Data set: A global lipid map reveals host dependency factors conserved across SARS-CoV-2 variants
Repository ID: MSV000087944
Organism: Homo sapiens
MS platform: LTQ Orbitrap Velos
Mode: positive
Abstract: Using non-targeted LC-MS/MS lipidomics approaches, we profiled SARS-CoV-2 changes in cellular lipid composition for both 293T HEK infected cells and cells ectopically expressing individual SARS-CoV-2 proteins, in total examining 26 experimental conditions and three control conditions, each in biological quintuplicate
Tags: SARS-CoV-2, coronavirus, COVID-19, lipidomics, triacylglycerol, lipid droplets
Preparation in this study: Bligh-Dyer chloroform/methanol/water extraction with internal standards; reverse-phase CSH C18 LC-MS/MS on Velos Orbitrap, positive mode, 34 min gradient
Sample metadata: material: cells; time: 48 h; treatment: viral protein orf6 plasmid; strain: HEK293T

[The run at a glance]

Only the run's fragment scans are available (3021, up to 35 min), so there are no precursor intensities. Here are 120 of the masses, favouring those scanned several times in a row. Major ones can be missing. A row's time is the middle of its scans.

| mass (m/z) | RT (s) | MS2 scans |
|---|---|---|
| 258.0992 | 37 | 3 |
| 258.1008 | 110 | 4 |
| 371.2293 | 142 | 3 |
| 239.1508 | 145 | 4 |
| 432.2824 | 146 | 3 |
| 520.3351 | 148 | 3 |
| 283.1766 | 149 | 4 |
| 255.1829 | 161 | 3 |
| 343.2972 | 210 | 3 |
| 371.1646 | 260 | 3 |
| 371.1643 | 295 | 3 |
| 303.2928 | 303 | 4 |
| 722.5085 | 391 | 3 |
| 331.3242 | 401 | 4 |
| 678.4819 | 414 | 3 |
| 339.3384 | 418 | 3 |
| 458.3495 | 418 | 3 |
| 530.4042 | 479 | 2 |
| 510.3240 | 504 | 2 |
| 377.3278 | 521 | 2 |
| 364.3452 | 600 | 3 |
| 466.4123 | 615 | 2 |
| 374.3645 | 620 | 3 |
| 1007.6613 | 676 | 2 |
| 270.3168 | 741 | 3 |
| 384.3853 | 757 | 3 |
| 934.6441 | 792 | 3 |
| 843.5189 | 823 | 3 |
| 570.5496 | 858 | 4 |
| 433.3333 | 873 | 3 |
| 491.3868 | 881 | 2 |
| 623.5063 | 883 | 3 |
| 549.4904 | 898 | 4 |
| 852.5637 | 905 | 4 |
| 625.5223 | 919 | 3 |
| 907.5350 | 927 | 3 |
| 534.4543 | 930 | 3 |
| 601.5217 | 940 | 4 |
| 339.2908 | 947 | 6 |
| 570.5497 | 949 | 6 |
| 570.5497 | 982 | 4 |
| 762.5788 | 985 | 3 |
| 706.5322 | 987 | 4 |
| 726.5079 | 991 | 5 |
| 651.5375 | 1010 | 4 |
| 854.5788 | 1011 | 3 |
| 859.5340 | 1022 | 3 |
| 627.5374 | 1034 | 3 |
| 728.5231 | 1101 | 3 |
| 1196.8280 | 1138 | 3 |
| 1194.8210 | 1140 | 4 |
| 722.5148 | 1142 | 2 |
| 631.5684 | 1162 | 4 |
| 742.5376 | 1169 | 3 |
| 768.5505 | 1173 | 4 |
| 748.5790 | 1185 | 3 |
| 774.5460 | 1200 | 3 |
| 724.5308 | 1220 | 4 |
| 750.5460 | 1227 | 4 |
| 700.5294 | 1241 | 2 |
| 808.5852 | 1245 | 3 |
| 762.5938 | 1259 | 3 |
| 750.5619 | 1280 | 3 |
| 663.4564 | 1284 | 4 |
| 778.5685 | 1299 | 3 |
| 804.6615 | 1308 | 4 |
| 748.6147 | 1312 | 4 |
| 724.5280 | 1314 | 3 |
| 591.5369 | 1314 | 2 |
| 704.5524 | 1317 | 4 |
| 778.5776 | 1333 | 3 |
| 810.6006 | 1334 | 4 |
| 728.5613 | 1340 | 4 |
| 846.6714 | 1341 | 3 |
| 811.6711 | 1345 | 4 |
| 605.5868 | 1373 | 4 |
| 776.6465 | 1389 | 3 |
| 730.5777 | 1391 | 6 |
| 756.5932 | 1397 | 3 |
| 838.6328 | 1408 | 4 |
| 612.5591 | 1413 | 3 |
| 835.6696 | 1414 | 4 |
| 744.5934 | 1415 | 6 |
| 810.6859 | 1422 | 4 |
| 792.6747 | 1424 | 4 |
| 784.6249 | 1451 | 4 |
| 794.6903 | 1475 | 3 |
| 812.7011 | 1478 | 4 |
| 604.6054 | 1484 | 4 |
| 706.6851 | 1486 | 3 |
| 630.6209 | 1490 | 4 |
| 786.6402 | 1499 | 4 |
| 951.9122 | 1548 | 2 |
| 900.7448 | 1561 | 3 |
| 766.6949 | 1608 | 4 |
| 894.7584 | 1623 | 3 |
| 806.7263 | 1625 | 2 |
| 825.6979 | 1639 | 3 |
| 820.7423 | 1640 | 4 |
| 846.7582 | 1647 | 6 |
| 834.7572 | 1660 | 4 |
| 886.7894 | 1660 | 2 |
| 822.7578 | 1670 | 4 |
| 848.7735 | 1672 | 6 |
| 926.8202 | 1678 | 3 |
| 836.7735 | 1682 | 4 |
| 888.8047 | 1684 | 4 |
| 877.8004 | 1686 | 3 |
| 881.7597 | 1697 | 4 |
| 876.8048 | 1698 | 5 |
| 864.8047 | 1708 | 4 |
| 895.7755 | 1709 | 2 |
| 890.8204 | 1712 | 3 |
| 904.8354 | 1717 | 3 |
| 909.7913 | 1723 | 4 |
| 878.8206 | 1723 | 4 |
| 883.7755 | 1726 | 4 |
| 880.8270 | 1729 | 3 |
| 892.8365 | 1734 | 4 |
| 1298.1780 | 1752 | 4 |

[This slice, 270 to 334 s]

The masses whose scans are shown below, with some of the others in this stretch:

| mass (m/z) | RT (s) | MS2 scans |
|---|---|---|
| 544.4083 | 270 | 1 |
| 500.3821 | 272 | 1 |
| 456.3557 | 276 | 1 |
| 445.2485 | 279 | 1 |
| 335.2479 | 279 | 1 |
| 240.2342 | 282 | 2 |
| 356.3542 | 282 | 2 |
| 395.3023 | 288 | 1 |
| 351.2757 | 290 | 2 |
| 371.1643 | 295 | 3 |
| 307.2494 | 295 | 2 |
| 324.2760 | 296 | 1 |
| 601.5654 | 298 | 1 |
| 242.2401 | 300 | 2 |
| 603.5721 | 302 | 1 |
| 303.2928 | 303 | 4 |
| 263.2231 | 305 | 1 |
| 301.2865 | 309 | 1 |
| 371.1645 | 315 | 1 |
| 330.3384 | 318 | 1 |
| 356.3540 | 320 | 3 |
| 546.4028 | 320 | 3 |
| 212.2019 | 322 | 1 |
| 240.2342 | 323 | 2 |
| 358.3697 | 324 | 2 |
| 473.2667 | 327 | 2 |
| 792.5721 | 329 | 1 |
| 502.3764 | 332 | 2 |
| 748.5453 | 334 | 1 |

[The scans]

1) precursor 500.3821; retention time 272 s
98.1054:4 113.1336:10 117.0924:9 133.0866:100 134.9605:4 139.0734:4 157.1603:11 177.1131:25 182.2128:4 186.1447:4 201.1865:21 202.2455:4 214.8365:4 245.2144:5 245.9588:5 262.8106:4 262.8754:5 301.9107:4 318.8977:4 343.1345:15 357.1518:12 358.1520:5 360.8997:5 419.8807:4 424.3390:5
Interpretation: [M+NH4]+ of C24H50O9; best candidate, uncertain: CCCCCCCCOCCOCCOCCOCCOCCOCCOCCOCCO. This scan alone may not settle the call.
Chance of each structure for C24H50O9 [M+NH4]+: CCCCCCCCOCCOCCOCCOCCOCCOCCOCCOCCO, p=0.53; CCCCCCCCC(O)COCCOCCOCCOCCOCCOCCOCCO, p=0.03; none of these, p=0.44
Annotated peaks: 113.1336 = C8H17+; 117.0924 = C6H13O2+; 133.0866 = C6H13O3+; 157.1603 = C10H21O+; 177.1131 = C8H17O4+; 201.1865 = C12H25O2+

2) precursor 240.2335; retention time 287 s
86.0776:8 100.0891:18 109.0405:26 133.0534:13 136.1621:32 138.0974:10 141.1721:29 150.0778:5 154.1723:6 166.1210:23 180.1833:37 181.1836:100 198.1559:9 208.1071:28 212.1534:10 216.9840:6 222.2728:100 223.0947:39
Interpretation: Tentative composition C15H30NO+. This scan alone may not settle the call. Some main peaks are unassigned, so the spectrum may be mixed.

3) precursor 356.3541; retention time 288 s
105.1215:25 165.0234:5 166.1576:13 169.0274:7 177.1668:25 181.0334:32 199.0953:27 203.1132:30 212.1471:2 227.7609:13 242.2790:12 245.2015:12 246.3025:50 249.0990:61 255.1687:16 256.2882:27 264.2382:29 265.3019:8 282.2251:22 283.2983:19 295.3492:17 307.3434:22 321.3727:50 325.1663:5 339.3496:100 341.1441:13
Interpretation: Tentative composition C22H46NO2+. Some main peaks are unassigned, so the spectrum may be mixed.

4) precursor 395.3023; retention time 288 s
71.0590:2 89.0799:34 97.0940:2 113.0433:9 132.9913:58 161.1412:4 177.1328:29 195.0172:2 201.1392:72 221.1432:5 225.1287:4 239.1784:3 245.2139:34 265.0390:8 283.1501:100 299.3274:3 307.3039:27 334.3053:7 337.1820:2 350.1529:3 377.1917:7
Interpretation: Tentative composition C20H43O7+. This scan alone may not settle the call. Some main peaks are unassigned, so the spectrum may be mixed.

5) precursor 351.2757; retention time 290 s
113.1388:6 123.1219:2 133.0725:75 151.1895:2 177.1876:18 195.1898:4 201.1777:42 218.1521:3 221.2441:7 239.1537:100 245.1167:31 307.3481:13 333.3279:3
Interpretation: Composition C18H39O6+; not identified further. This scan alone may not settle the call. Some main peaks are unassigned, so the spectrum may be mixed.

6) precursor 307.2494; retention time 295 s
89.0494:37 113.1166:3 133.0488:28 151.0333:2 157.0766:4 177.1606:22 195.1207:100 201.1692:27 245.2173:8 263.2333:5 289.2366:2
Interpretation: Tentative composition C16H35O5+. This scan alone may not settle the call. Some main peaks are unassigned, so the spectrum may be mixed.

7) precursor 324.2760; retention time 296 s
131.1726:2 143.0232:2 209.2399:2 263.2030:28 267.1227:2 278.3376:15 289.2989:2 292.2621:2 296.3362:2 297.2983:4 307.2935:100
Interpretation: Tentative composition C16H38NO5+. This ion alone may not settle the call. Some main peaks are unassigned, so the spectrum may be mixed.

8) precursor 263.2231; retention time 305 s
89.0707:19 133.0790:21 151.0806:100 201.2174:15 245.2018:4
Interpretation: Composition C14H31O4+; not identified further. This scan alone may not settle the call. Some main peaks are unassigned, so the spectrum may be mixed.

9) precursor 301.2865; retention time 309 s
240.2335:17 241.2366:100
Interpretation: Tentative composition C17H37N2O2+. Some main peaks are unassigned, so the spectrum may be mixed.

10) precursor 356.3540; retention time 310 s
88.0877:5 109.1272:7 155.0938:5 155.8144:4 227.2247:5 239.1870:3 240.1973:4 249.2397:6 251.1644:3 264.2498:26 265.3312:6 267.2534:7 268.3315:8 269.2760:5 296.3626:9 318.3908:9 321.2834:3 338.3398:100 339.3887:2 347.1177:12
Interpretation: Tentative composition C22H46NO2+.

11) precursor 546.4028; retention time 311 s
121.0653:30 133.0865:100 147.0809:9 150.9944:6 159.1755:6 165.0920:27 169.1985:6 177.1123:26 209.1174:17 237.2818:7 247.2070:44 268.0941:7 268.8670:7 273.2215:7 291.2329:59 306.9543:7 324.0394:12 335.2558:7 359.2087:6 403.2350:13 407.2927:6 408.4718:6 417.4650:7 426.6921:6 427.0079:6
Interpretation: Tentatively CCCCCCCCCc1ccc(OCCOCCOCCOCCOCCOCCOCCO)cc1 or a related isomer (C29H52O8, [M+NH4]+).
Chance of each structure for C29H52O8 [M+NH4]+: CCCCCCCCCc1ccc(OCCOCCOCCOCCOCCOCCOCCO)cc1, p=0.21; CCCCCCC(C)(C)c1ccc(OCCOCCOCCOCCOCCOCCOCCO)cc1, p=0.17; none of these, p=0.62
Annotated peaks: 121.0653 = C8H9O+; 147.0809 = C10H11O+; 159.1755 = C10H23O+; 165.0920 = C10H13O2+; 209.1174 = C12H17O3+; 247.2070 = C17H27O+; 291.2329 = C19H31O2+; 359.2087 = C18H31O7+; 403.2350 = C20H35O8+

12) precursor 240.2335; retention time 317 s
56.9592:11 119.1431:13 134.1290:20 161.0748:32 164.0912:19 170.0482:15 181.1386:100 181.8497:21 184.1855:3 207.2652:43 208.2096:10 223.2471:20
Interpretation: Tentative composition C15H30NO+. This scan alone may not settle the call. Some main peaks are unassigned, so the spectrum may be mixed.

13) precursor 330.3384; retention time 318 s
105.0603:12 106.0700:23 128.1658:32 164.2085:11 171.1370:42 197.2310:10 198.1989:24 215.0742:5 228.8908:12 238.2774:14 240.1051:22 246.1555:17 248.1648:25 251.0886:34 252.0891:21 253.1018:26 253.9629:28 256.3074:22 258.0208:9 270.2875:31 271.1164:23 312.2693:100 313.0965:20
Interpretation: Tentative composition C20H44NO2+. This scan alone may not settle the call. Some main peaks are unassigned, so the spectrum may be mixed.

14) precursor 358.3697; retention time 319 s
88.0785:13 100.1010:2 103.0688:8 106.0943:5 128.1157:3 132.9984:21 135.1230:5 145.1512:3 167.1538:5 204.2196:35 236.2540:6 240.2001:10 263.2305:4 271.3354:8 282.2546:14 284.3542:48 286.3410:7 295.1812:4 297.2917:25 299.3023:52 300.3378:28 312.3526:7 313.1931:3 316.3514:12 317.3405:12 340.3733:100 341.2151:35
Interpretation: Tentative composition C22H48NO2+. Some main peaks are unassigned, so the spectrum may be mixed.

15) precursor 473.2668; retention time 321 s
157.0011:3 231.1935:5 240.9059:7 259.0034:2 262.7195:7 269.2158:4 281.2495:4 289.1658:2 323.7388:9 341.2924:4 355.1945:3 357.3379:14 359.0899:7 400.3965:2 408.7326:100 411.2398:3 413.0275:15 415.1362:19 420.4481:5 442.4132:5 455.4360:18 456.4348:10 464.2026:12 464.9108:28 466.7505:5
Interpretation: Tentative composition C26H37N2O6+. This scan alone may not settle the call. Some main peaks are unassigned, so the spectrum may be mixed.

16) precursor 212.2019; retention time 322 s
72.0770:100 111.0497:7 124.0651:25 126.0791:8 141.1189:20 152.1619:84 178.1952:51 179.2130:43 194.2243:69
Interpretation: Tentative composition C13H26NO+. This scan alone may not settle the call. Some main peaks are unassigned, so the spectrum may be mixed.

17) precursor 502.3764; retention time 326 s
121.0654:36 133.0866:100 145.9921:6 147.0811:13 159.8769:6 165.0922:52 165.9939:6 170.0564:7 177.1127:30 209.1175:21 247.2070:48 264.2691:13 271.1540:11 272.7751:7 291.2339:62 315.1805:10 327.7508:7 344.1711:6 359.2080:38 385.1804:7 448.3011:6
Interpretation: Tentatively CCCCCCCCCc1ccc(OCCOCCOCCOCCOCCOCCO)cc1 or a related isomer (C27H48O7, [M+NH4]+). Likely class: Benzene and substituted derivatives.
Chance of each structure for C27H48O7 [M+NH4]+: CCCCCCCCCc1ccc(OCCOCCOCCOCCOCCOCCO)cc1, p=0.37; CCCCCCC(C)(C)c1ccc(OCCOCCOCCOCCOCCOCCO)cc1, p=0.29; CCC(C)CCC(CC)c1ccc(OCCOCCOCCOCCOCCOCCO)cc1, p=0.04; none of these, p=0.30
Annotated peaks: 121.0654 = C8H9O+; 147.0811 = C10H11O+; 165.0922 = C10H13O2+; 209.1175 = C12H17O3+; 247.2070 = C17H27O+; 264.2691 = C18H34N+; 359.2080 = C18H31O7+

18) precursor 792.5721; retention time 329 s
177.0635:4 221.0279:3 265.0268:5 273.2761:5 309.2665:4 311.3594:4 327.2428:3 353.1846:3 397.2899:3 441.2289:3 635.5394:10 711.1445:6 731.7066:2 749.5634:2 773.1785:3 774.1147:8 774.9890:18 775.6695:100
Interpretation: Composition C38H82NO15+; not identified further. This scan alone may not settle the call. Some main peaks are unassigned, so the spectrum may be mixed.

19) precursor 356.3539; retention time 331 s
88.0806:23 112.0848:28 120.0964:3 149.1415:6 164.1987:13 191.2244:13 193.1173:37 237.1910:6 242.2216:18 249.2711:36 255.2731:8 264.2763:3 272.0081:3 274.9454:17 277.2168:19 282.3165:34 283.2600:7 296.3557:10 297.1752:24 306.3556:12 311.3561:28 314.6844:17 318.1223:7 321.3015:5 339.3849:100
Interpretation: Tentative composition C22H46NO2+. Some main peaks are unassigned, so the spectrum may be mixed.

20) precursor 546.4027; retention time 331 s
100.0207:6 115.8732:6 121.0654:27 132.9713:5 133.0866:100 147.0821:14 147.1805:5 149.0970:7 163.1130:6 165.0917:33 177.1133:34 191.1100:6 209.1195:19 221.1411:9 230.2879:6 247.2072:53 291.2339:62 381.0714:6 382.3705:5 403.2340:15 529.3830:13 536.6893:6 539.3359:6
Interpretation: Tentatively CCCCCCCCCc1ccc(OCCOCCOCCOCCOCCOCCOCCO)cc1 or a related isomer (C29H52O8, [M+NH4]+).
Chance of each structure for C29H52O8 [M+NH4]+: CCCCCCCCCc1ccc(OCCOCCOCCOCCOCCOCCOCCO)cc1, p=0.21; CCCCCCC(C)(C)c1ccc(OCCOCCOCCOCCOCCOCCOCCO)cc1, p=0.17; none of these, p=0.62
Annotated peaks: 121.0654 = C8H9O+; 147.0821 = C10H11O+; 149.0970 = C10H13O+; 163.1130 = C11H15O+; 165.0917 = C10H13O2+; 247.2072 = C17H27O+; 291.2339 = C19H31O2+; 382.3705 = C24H48NO2+; 403.2340 = C20H35O8+

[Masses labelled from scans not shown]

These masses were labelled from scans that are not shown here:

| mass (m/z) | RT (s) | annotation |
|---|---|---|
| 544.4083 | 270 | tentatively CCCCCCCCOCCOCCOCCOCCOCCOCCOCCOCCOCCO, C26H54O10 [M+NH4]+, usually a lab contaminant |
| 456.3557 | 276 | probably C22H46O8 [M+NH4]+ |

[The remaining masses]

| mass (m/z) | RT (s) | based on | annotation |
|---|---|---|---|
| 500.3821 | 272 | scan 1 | tentatively CCCCCCCCOCCOCCOCCOCCOCCOCCOCCOCCO, C24H50O9 [M+NH4]+, usually a lab contaminant |
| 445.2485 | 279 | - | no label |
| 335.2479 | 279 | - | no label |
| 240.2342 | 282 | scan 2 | tentatively C15H30NO+ (the spectrum may be mixed) |
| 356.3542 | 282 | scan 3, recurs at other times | tentatively C22H46NO2+ (the spectrum may be mixed) (perhaps background, or a peak's tail) |
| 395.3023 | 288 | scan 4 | tentatively C20H43O7+ (the spectrum may be mixed) |
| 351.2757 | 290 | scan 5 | probably C18H39O6+ (the spectrum may be mixed) |
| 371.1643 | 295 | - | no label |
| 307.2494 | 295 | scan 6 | tentatively C16H35O5+ (the spectrum may be mixed) |
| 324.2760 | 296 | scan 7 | tentatively C16H38NO5+ (the spectrum may be mixed) |
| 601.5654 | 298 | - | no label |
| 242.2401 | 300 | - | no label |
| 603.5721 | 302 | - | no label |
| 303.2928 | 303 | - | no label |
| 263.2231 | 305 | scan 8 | probably C14H31O4+ (the spectrum may be mixed) |
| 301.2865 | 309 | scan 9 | tentatively C17H37N2O2+ (the spectrum may be mixed) |
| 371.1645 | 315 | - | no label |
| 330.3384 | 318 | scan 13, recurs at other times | tentatively C20H44NO2+ (the spectrum may be mixed) (perhaps background, or a peak's tail) |
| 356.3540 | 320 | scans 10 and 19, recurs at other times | tentatively C22H46NO2+ (perhaps background, or a peak's tail) |
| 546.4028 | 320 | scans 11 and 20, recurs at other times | tentatively CCCCCCCCCc1ccc(OCCOCCOCCOCCOCCOCCOCCO)cc1 or an isomer, C29H52O8 [M+NH4]+, usually a lab contaminant (perhaps background, or a peak's tail) |
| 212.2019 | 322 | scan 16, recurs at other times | tentatively C13H26NO+ (the spectrum may be mixed) (perhaps background, or a peak's tail) |
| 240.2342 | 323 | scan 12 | tentatively C15H30NO+ (the spectrum may be mixed) |
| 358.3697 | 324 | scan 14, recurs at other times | tentatively C22H48NO2+ (the spectrum may be mixed) (perhaps background, or a peak's tail) |
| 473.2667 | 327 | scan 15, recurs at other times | tentatively C26H37N2O6+ (the spectrum may be mixed) (perhaps background, or a peak's tail) |
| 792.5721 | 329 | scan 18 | probably C38H82NO15+ (the spectrum may be mixed) |
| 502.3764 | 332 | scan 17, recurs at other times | tentatively CCCCCCCCCc1ccc(OCCOCCOCCOCCOCCOCCO)cc1 or an isomer, C27H48O7 [M+NH4]+, usually a lab contaminant (perhaps background, or a peak's tail) |
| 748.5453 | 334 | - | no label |